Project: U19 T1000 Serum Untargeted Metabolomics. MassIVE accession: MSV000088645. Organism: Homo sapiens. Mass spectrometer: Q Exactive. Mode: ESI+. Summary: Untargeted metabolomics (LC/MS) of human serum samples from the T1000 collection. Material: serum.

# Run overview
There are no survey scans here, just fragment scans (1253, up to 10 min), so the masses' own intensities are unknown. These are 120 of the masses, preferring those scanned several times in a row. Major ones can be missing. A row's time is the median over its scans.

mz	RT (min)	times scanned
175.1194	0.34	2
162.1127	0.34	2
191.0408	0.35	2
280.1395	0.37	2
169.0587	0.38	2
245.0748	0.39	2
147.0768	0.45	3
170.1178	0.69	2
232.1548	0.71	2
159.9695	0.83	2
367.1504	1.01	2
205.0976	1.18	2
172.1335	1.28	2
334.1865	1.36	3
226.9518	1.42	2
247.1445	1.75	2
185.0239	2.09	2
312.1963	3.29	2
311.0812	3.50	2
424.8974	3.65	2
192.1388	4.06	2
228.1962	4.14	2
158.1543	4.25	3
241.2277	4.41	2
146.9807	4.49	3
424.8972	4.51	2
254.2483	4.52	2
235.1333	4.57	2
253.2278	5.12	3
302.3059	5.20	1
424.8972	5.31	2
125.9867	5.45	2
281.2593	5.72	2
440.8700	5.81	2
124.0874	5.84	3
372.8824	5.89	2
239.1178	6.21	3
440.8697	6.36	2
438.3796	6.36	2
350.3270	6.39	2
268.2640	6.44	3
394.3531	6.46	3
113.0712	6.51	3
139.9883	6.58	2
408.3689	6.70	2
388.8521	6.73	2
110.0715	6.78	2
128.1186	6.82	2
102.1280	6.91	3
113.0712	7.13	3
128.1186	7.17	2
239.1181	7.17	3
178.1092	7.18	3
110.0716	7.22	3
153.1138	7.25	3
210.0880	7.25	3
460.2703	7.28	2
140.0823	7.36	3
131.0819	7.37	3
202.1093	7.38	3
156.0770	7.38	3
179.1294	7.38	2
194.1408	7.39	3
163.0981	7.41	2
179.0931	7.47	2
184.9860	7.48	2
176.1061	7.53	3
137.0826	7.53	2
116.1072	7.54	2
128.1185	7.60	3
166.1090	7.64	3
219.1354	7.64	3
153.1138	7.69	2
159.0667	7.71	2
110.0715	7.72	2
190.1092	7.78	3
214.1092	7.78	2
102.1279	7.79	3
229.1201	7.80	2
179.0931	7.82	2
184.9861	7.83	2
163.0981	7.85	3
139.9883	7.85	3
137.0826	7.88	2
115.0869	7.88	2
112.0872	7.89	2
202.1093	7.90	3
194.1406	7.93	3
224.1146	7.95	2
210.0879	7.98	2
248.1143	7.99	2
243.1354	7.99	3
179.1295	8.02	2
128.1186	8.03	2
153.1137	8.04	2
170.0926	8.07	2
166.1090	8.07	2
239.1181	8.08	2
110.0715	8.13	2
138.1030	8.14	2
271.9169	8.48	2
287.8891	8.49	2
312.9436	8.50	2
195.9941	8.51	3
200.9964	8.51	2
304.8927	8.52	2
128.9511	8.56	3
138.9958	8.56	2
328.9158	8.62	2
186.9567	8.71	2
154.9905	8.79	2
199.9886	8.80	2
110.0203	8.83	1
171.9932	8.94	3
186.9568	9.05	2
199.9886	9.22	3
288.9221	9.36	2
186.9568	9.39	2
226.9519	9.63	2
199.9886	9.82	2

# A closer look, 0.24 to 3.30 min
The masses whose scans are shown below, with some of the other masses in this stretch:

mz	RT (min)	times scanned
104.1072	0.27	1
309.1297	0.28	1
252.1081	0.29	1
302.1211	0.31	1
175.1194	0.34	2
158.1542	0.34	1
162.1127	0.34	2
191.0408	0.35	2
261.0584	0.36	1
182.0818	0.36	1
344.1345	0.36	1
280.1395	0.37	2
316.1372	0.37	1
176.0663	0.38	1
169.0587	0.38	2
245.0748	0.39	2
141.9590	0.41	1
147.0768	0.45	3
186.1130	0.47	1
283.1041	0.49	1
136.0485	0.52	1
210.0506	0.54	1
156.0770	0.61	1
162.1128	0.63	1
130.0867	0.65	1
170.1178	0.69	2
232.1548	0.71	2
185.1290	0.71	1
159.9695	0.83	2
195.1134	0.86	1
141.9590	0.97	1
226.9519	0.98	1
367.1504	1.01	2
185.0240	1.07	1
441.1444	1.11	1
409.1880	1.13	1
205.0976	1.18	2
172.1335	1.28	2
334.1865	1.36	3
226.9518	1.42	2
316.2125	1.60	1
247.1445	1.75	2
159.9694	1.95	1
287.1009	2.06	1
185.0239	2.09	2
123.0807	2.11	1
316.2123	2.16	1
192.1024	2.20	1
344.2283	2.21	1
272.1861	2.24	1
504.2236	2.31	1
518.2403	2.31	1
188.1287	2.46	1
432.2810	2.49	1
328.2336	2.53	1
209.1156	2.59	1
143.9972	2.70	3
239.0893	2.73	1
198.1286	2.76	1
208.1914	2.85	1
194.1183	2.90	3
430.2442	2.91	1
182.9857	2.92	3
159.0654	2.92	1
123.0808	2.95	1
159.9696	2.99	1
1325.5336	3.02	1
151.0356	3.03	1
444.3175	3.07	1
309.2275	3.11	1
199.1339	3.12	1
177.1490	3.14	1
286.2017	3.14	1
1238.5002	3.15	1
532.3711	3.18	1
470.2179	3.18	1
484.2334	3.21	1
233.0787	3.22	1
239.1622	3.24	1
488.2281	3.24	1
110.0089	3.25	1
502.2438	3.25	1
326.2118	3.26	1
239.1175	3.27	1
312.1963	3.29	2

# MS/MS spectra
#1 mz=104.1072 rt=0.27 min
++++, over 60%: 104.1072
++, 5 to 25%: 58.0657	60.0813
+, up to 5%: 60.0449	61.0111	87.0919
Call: Composition C5H14NO+; not identified further. Likely class: Organonitrogen compounds.
Annotated peaks: 104.1072 C5H14NO+ precursor; 60.0813 C3H10N+ (loss of C2H4O); 60.0449 C2H6NO+ (loss of C3H8); 58.0657 C3H8N+ (loss of C2H6O)

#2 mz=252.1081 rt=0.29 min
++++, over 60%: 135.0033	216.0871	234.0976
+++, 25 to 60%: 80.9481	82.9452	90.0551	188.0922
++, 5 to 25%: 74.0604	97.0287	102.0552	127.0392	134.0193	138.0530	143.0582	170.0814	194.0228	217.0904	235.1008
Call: Likely formula C9H17NO7 ([M+H]+, ion C9H18NO7+).
Structure candidates for C9H17NO7 [M+H]+, most likely first: N-(1-deoxy-fructopyranos-1-yl)-alanine betaine, CC(NCC1(O)OCC(O)C(O)C1O)C(=O)O: 0.07; N-(1-Deoxy-1-fructosyl)alanine, CC(NCC1(O)OC(CO)C(O)C1O)C(=O)O: 0.06; CC(NC(C=O)C(O)C(O)C(O)CO)C(=O)O: 0.04; not listed: 0.83
Annotated peaks: 234.0976 C9H16NO6+ (loss of H2O); 216.0871 C9H14NO5+ (loss of 2 H2O); 188.0922 C8H14NO4+ (loss of CH2O2 + H2O); 170.0814 C8H12NO3+; 127.0392 C6H7O3+; 102.0552 C4H8NO2+; 97.0287 C5H5O2+; 90.0551 C3H8NO2+; 74.0604 C3H8NO+

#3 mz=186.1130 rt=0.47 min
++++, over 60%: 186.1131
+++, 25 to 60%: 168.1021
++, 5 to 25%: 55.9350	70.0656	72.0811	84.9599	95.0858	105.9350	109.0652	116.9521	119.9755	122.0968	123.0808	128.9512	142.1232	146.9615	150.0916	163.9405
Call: Composition C9H16NO3+; not identified further.
Annotated peaks: 186.1131 C9H16NO3+ precursor; 168.1021 C9H14NO2+ (loss of H2O); 150.0916 C9H12NO+ (loss of 2 H2O); 142.1232 C8H16NO+ (loss of CO2); 123.0808 C8H11O+ (loss of CH5NO2); 122.0968 C8H12N+ (loss of CH2O2 + H2O); 109.0652 C7H9O+ (loss of C2H7NO2); 95.0858 C7H11+ (loss of C2H5NO3); 72.0811 C4H10N+; 70.0656 C4H8N+

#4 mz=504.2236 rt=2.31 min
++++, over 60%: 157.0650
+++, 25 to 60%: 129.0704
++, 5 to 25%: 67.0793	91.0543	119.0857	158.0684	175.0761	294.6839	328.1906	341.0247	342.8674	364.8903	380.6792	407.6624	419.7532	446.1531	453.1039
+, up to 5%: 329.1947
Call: Losses from the precursor: C6H8O6 to 328.1906. By mass alone: 129.0704 C10H9+, 119.0857 C9H11+, 91.0543 C7H7+. No confident formula. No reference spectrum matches.

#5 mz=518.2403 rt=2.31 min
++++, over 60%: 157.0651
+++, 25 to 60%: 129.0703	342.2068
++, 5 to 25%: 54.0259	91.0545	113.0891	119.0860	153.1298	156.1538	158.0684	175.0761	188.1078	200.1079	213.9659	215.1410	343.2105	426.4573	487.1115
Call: Losses from the precursor: C6H8O6 to 342.2068. By mass alone: 129.0703 C10H9+, 119.0860 C9H11+, 91.0545 C7H7+. Commonly read as 91.0545 (benzyl or tropylium), though other structures fit. Formula candidates: C22H41NNaO9S+, score 0.10. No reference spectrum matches.

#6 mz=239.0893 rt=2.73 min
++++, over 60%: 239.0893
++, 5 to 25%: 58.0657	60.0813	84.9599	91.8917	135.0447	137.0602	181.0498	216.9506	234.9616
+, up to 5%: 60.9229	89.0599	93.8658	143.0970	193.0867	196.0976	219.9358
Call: Composition C10H16NaO5+; not identified further. This ion alone may not settle the call.

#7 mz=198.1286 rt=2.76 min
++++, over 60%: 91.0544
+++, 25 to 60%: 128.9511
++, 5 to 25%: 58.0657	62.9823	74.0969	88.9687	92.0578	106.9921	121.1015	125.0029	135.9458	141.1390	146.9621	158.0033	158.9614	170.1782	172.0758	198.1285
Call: Ion formula probably C14H16N+. Much of the strong signal is not assigned to this ion.

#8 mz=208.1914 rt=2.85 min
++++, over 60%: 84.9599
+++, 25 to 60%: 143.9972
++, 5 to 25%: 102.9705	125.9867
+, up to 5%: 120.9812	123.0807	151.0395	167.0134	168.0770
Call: Ion formula probably C10H26NO3+. This spectrum alone may not be enough to confirm it. Much of the strong signal is not assigned to this ion.

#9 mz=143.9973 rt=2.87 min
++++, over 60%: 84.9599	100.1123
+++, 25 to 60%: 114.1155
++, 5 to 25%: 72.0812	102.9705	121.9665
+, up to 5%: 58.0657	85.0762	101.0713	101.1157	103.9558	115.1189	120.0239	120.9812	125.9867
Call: No confident formula. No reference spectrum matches.

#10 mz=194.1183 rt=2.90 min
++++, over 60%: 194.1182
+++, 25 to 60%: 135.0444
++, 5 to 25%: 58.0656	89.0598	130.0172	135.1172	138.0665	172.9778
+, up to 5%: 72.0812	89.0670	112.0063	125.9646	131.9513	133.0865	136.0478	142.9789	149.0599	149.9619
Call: Ion formula probably C11H16NO2+.
Structure candidates for C11H16NO2 [M]+, most likely first: (3-carboxyphenyl)methyl-trimethylazanium, C[N+](C)(C)Cc1cccc(C(=O)O)c1: 0.39; (4-carboxyphenyl)methyl-trimethylazanium, C[N+](C)(C)Cc1ccc(C(=O)O)cc1: 0.05; not listed: 0.56
Annotated peaks: 194.1182 C11H16NO2+ precursor; 149.0599 C9H9O2+ (loss of C2H7N); 135.1172 C10H15+ (loss of CHNO2); 135.0444 C8H7O2+ (loss of C3H9N); 72.0812 C4H10N+; 58.0656 C3H8N+

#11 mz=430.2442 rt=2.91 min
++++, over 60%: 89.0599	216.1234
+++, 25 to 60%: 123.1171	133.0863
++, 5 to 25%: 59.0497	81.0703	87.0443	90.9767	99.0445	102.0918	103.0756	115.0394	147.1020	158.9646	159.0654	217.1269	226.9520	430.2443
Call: [M+H]+ of C21H35NO8; best candidate, uncertain: COC(=O)CCC(=O)OCCN1C(C)(C)CC(OC(=O)CCC(=O)OC)CC1(C)C.
Structure candidates for C21H35NO8 [M+H]+, most likely first: COC(=O)CCC(=O)OCCN1C(C)(C)CC(OC(=O)CCC(=O)OC)CC1(C)C: 0.66; not listed: 0.34
Annotated peaks: 430.2443 C21H36NO8+ precursor; 216.1234 C10H18NO4+; 159.0654 C7H11O4+; 147.1020 C7H15O3+; 133.0863 C6H13O3+; 123.1171 C9H15+; 115.0394 C5H7O3+; 103.0756 C5H11O2+; 102.0918 C5H12NO+; 99.0445 C5H7O2+; 89.0599 C4H9O2+; 87.0443 C4H7O2+; 81.0703 C6H9+; 59.0497 C3H7O+

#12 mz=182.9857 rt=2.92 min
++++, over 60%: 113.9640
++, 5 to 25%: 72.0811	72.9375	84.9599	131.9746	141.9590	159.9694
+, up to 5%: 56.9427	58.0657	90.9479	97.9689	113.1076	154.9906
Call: Reads as inorganic or metal-containing ion.

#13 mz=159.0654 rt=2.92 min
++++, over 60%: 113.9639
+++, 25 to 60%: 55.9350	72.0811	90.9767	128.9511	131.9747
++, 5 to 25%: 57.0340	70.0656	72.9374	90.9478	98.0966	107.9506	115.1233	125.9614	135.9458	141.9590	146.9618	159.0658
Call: Composition C7H11O4+; not identified further. A better scan would help confirm this. Much of the strong signal is not assigned to this ion.

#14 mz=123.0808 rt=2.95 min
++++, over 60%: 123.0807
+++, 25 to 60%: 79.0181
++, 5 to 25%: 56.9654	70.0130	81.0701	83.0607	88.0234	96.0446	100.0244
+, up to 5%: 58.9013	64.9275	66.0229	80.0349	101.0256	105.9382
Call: Likely formula C8H10O ([M+H]+, ion C8H11O+).

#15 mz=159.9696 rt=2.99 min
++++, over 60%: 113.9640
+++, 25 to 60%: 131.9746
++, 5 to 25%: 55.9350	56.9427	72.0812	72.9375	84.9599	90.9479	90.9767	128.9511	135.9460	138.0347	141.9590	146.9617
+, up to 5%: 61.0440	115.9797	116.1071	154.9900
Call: Reads as inorganic or metal-containing ion.

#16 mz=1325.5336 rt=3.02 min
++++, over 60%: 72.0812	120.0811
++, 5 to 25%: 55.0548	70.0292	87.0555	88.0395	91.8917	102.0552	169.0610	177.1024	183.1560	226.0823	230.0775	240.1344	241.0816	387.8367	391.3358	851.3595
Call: By mass alone: 169.0610 C7H9N2O3+, 120.0811 C8H10N+, 102.0552 C4H8NO2+, 88.0395 C3H6NO2+, 87.0555 C3H7N2O+, 72.0812 C4H10N+, 70.0292 C3H4NO+, 55.0548 C4H7+. Commonly read as 120.0811 (phenylalanine immonium), though other structures fit. No confident formula. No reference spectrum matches.

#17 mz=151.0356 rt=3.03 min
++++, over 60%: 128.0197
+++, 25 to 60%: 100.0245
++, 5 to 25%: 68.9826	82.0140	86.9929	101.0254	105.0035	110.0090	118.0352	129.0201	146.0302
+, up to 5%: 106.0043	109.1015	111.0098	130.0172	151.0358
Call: Likely magnesium adduct ion: MgC5H7N2O2+.

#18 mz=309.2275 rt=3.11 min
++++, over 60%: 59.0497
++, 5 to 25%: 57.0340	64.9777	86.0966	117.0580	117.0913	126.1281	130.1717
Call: By mass alone: 126.1281 C8H16N+, 117.0913 C6H13O2+, 86.0966 C5H12N+, 59.0497 C3H7O+, 57.0340 C3H5O+. Commonly read as 86.0966 (leucine or isoleucine immonium), though other structures fit. No confident formula. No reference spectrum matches.

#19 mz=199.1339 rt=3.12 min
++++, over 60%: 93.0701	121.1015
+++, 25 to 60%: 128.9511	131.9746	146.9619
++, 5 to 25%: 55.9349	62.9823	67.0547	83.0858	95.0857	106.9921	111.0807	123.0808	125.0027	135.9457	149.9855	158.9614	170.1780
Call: Likely formula C11H18O3 ([M+H]+, ion C11H19O3+).

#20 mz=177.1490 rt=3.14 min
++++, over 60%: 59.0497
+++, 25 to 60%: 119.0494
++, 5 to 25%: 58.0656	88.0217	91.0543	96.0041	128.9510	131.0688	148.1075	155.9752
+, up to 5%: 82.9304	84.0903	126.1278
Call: Likely formula C9H20O3 ([M+H]+, ion C9H21O3+). Likely class: Organooxygen compounds.
Structure candidates for C9H20O3 [M+H]+, most likely first: 1-(1-propoxypropan-2-yloxy)propan-2-ol, CCCOCC(C)OCC(C)O: 0.21; not listed: 0.79
Annotated peaks: 59.0497 C3H7O+

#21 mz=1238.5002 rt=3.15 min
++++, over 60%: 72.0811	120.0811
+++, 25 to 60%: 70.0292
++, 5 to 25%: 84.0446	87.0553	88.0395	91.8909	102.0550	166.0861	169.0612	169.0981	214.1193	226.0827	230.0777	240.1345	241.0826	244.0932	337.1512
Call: By mass alone: 169.0981 C8H13N2O2+, 169.0612 C7H9N2O3+, 120.0811 C8H10N+, 102.0550 C4H8NO2+, 88.0395 C3H6NO2+, 87.0553 C3H7N2O+, 84.0446 C4H6NO+, 72.0811 C4H10N+, 70.0292 C3H4NO+. Commonly read as 120.0811 (phenylalanine immonium), though other structures fit. No confident formula. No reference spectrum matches.

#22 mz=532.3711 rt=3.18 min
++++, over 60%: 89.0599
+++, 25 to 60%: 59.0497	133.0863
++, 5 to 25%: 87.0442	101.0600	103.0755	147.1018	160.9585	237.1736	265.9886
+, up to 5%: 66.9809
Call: Likely formula C24H50O11 ([M+NH4]+, ion C24H54NO11+). Likely class: Organooxygen compounds.
Structure candidates for C24H50O11 [M+NH4]+, most likely first: COCCOCCOCCOCCOCCOCCOCCOCCOCCOCCOC(C)C: 0.17; not listed: 0.83
Annotated peaks: 147.1018 C7H15O3+; 133.0863 C6H13O3+; 103.0755 C5H11O2+; 101.0600 C5H9O2+; 89.0599 C4H9O2+; 87.0442 C4H7O2+; 59.0497 C3H7O+

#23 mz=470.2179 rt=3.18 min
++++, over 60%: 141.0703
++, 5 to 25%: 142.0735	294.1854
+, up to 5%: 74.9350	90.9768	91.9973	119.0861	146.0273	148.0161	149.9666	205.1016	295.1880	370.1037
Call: Losses from the precursor: C6H8O6 to 294.1854. By mass alone: 141.0703 C11H9+. No confident formula. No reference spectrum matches.

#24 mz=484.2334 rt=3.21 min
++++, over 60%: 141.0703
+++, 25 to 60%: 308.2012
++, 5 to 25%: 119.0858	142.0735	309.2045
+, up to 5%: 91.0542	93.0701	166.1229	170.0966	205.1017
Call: Tentatively CN(CC=CC#CC(C)(C)COC1OC(C(=O)O)C(O)C(O)C1O)Cc1cccc2ccccc12 or a related isomer (C27H33NO7, [M+H]+).
Annotated peaks: 308.2012 C21H26NO+; 141.0703 C11H9+; 119.0858 C9H11+

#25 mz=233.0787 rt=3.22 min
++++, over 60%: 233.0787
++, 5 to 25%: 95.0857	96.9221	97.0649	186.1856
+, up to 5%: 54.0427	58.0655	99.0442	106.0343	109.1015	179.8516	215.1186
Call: Composition C11H14NaO4+; not identified further. A better scan would help confirm this.

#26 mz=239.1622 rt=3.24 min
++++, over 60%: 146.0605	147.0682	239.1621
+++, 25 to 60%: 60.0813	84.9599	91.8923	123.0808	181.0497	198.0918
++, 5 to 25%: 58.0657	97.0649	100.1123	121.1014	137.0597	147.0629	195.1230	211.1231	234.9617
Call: Composition C12H24NaO3+; not identified further. This ion alone may not settle the call.

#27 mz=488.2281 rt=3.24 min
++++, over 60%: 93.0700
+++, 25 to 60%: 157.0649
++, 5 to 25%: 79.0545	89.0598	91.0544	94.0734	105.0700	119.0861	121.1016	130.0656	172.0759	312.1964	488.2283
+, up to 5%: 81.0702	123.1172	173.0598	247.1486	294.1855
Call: Ion formula probably C26H34NO8+.
Annotated peaks: 488.2283 C26H34NO8+ precursor; 312.1964 C20H26NO2+; 294.1855 C20H24NO+; 247.1486 C19H19+; 173.0598 C11H9O2+; 172.0759 C11H10NO+; 157.0649 C11H9O+; 130.0656 C9H8N+; 123.1172 C9H15+; 121.1016 C9H13+; 119.0861 C9H11+; 105.0700 C8H9+; 93.0700 C7H9+; 91.0544 C7H7+; 89.0598 C4H9O2+; 81.0702 C6H9+; 79.0545 C6H7+

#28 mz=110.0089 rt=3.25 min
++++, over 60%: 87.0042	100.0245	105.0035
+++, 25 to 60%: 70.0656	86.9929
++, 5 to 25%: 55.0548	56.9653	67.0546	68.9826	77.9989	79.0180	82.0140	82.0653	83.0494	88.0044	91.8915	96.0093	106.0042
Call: Likely magnesium adduct ion: MgC3H4NO2+.

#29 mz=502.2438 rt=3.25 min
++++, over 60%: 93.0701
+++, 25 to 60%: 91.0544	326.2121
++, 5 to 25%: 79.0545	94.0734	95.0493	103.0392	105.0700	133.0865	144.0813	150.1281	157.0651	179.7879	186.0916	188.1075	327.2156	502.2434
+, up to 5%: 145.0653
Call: Ion formula probably C27H36NO8+.
Annotated peaks: 502.2434 C27H36NO8+ precursor; 326.2121 C21H28NO2+; 188.1075 C12H14NO+; 186.0916 C12H12NO+; 157.0651 C11H9O+; 150.1281 C10H16N+; 145.0653 C10H9O+; 144.0813 C10H10N+; 105.0700 C8H9+; 103.0392 C4H7O3+; 95.0493 C6H7O+; 93.0701 C7H9+; 91.0544 C7H7+; 79.0545 C6H7+

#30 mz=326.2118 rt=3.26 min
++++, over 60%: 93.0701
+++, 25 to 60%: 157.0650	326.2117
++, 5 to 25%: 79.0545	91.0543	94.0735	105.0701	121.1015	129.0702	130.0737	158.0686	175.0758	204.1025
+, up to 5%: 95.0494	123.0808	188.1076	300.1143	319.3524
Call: Composition C21H28NO2+; not identified further.
Annotated peaks: 326.2117 C21H28NO2+ precursor; 204.1025 C12H14NO2+; 175.0758 C11H11O2+; 157.0650 C11H9O+; 129.0702 C10H9+; 121.1015 C9H13+; 105.0701 C8H9+; 93.0701 C7H9+; 91.0543 C7H7+; 79.0545 C6H7+

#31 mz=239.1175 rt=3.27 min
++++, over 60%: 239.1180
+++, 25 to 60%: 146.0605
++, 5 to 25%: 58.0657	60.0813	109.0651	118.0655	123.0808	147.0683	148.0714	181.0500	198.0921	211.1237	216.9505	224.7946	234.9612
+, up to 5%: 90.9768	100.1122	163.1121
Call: Likely formula C15H14N2O ([M+H]+, ion C15H15N2O+). A better scan would help confirm this.
Structure candidates for C15H14N2O [M+H]+, most likely first: Semaxanib, Cc1cc(C)c(C=C2C(O)=Nc3ccccc32)[nH]1: 0.11; not listed: 0.89
Annotated peaks: 239.1180 C15H15N2O+ precursor; 211.1237 C14H15N2+ (loss of CO); 198.0921 C13H12NO+ (loss of C2H3N); 147.0683 C9H9NO+•; 146.0605 C9H8NO+ (loss of C6H7N); 123.0808 C8H11O+; 118.0655 C8H8N+; 109.0651 C7H9O+; 58.0657 C3H8N+

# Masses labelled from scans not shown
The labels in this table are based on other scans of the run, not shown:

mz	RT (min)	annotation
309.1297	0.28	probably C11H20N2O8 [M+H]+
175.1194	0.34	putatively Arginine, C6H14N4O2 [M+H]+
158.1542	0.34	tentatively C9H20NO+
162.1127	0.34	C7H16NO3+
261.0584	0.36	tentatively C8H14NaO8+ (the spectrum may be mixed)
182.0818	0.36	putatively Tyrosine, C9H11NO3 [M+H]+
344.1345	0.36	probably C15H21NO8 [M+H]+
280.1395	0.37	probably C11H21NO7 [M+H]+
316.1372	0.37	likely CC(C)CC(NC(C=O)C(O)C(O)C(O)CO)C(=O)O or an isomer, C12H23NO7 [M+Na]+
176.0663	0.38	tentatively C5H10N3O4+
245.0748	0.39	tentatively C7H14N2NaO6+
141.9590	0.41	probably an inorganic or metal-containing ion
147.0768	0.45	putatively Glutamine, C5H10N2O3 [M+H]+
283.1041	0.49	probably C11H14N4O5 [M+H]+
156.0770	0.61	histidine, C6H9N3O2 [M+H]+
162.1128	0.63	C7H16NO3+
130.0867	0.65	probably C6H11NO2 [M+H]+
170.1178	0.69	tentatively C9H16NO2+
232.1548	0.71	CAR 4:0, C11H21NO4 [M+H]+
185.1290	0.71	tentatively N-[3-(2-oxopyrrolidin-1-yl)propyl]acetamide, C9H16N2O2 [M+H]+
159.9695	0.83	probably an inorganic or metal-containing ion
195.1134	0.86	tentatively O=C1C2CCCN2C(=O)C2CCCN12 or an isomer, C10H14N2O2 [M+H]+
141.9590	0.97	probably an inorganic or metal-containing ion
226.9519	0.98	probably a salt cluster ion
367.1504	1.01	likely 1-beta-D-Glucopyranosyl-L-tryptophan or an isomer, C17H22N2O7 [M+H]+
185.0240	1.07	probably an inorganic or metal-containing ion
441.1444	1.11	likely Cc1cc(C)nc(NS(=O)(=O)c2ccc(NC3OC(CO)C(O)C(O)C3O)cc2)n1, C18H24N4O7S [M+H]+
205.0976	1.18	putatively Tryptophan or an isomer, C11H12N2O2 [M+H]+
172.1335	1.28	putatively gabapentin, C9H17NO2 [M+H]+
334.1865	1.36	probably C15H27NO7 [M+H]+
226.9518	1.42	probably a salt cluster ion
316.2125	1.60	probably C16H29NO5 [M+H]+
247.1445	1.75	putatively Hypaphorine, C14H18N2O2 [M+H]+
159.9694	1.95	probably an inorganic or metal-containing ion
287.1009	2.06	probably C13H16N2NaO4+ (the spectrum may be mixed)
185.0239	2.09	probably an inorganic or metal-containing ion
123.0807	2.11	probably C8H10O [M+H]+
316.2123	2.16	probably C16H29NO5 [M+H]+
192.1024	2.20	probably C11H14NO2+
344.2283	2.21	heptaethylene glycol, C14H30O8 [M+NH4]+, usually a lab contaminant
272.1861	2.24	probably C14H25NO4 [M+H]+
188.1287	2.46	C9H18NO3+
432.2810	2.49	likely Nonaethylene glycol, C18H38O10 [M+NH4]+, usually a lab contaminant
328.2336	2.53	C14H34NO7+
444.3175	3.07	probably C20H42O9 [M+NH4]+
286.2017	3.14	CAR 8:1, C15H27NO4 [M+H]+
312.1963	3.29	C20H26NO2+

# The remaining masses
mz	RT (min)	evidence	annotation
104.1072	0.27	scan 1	C5H14NO+
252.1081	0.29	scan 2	probably C9H17NO7 [M+H]+
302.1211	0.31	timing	probably [M+Na]+ of the molecule that gives 280.1395 (C11H21NO7)
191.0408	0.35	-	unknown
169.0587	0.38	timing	probably [M+Na]+ of the molecule that gives 147.0768 (putatively Glutamine)
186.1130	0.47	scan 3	C9H16NO3+
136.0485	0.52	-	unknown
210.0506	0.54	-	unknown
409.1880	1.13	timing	probably [2M+H]+ of the molecule that gives 205.0976 (putatively Tryptophan or an isomer)
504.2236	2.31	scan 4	unknown
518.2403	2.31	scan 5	unknown
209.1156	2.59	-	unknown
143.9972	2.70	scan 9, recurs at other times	unknown (perhaps background, or a peak's tail)
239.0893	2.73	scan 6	probably C10H16NaO5+
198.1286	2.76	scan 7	tentatively C14H16N+ (the spectrum may be mixed)
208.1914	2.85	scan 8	tentatively C10H26NO3+ (the spectrum may be mixed)
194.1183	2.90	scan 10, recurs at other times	tentatively C11H16NO2+ (perhaps background, or a peak's tail)
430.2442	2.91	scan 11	tentatively COC(=O)CCC(=O)OCCN1C(C)(C)CC(OC(=O)CCC(=O)OC)CC1(C)C, C21H35NO8 [M+H]+, usually a lab contaminant
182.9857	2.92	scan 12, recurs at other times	probably an inorganic or metal-containing ion (perhaps background, or a peak's tail)
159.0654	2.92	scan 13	probably C7H11O4+ (the spectrum may be mixed)
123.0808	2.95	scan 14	probably C8H10O [M+H]+
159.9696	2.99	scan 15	probably an inorganic or metal-containing ion
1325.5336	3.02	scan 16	unknown
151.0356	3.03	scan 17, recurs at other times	probably a magnesium adduct ion (perhaps background, or a peak's tail)
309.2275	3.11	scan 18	unknown
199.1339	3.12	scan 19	probably C11H18O3 [M+H]+
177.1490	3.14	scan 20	probably C9H20O3 [M+H]+
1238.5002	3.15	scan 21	unknown
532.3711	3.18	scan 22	probably C24H50O11 [M+NH4]+
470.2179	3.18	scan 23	unknown
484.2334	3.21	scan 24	tentatively CN(CC=CC#CC(C)(C)COC1OC(C(=O)O)C(O)C(O)C1O)Cc1cccc2ccccc12 or an isomer, C27H33NO7 [M+H]+
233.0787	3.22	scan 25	probably C11H14NaO4+
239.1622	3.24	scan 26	probably C12H24NaO3+
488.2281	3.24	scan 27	tentatively C26H34NO8+
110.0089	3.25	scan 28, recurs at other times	probably a magnesium adduct ion (perhaps background, or a peak's tail)
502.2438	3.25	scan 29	tentatively C27H36NO8+
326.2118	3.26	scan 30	C21H28NO2+
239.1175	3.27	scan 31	probably C15H14N2O [M+H]+

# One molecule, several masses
- At 0.37 min, 2 masses probably come from one molecule, C11H21NO7: 280.1395 [M+H]+ and 302.1211 [M+Na]+.
- At 0.45 min, 2 masses probably come from one molecule, putatively Glutamine (C5H10N2O3): 147.0768 [M+H]+ and 169.0587 [M+Na]+.
- At 1.18 min, 2 masses probably come from one molecule, putatively Tryptophan or an isomer (C11H12N2O2): 205.0976 [M+H]+ and 409.1880 [2M+H]+.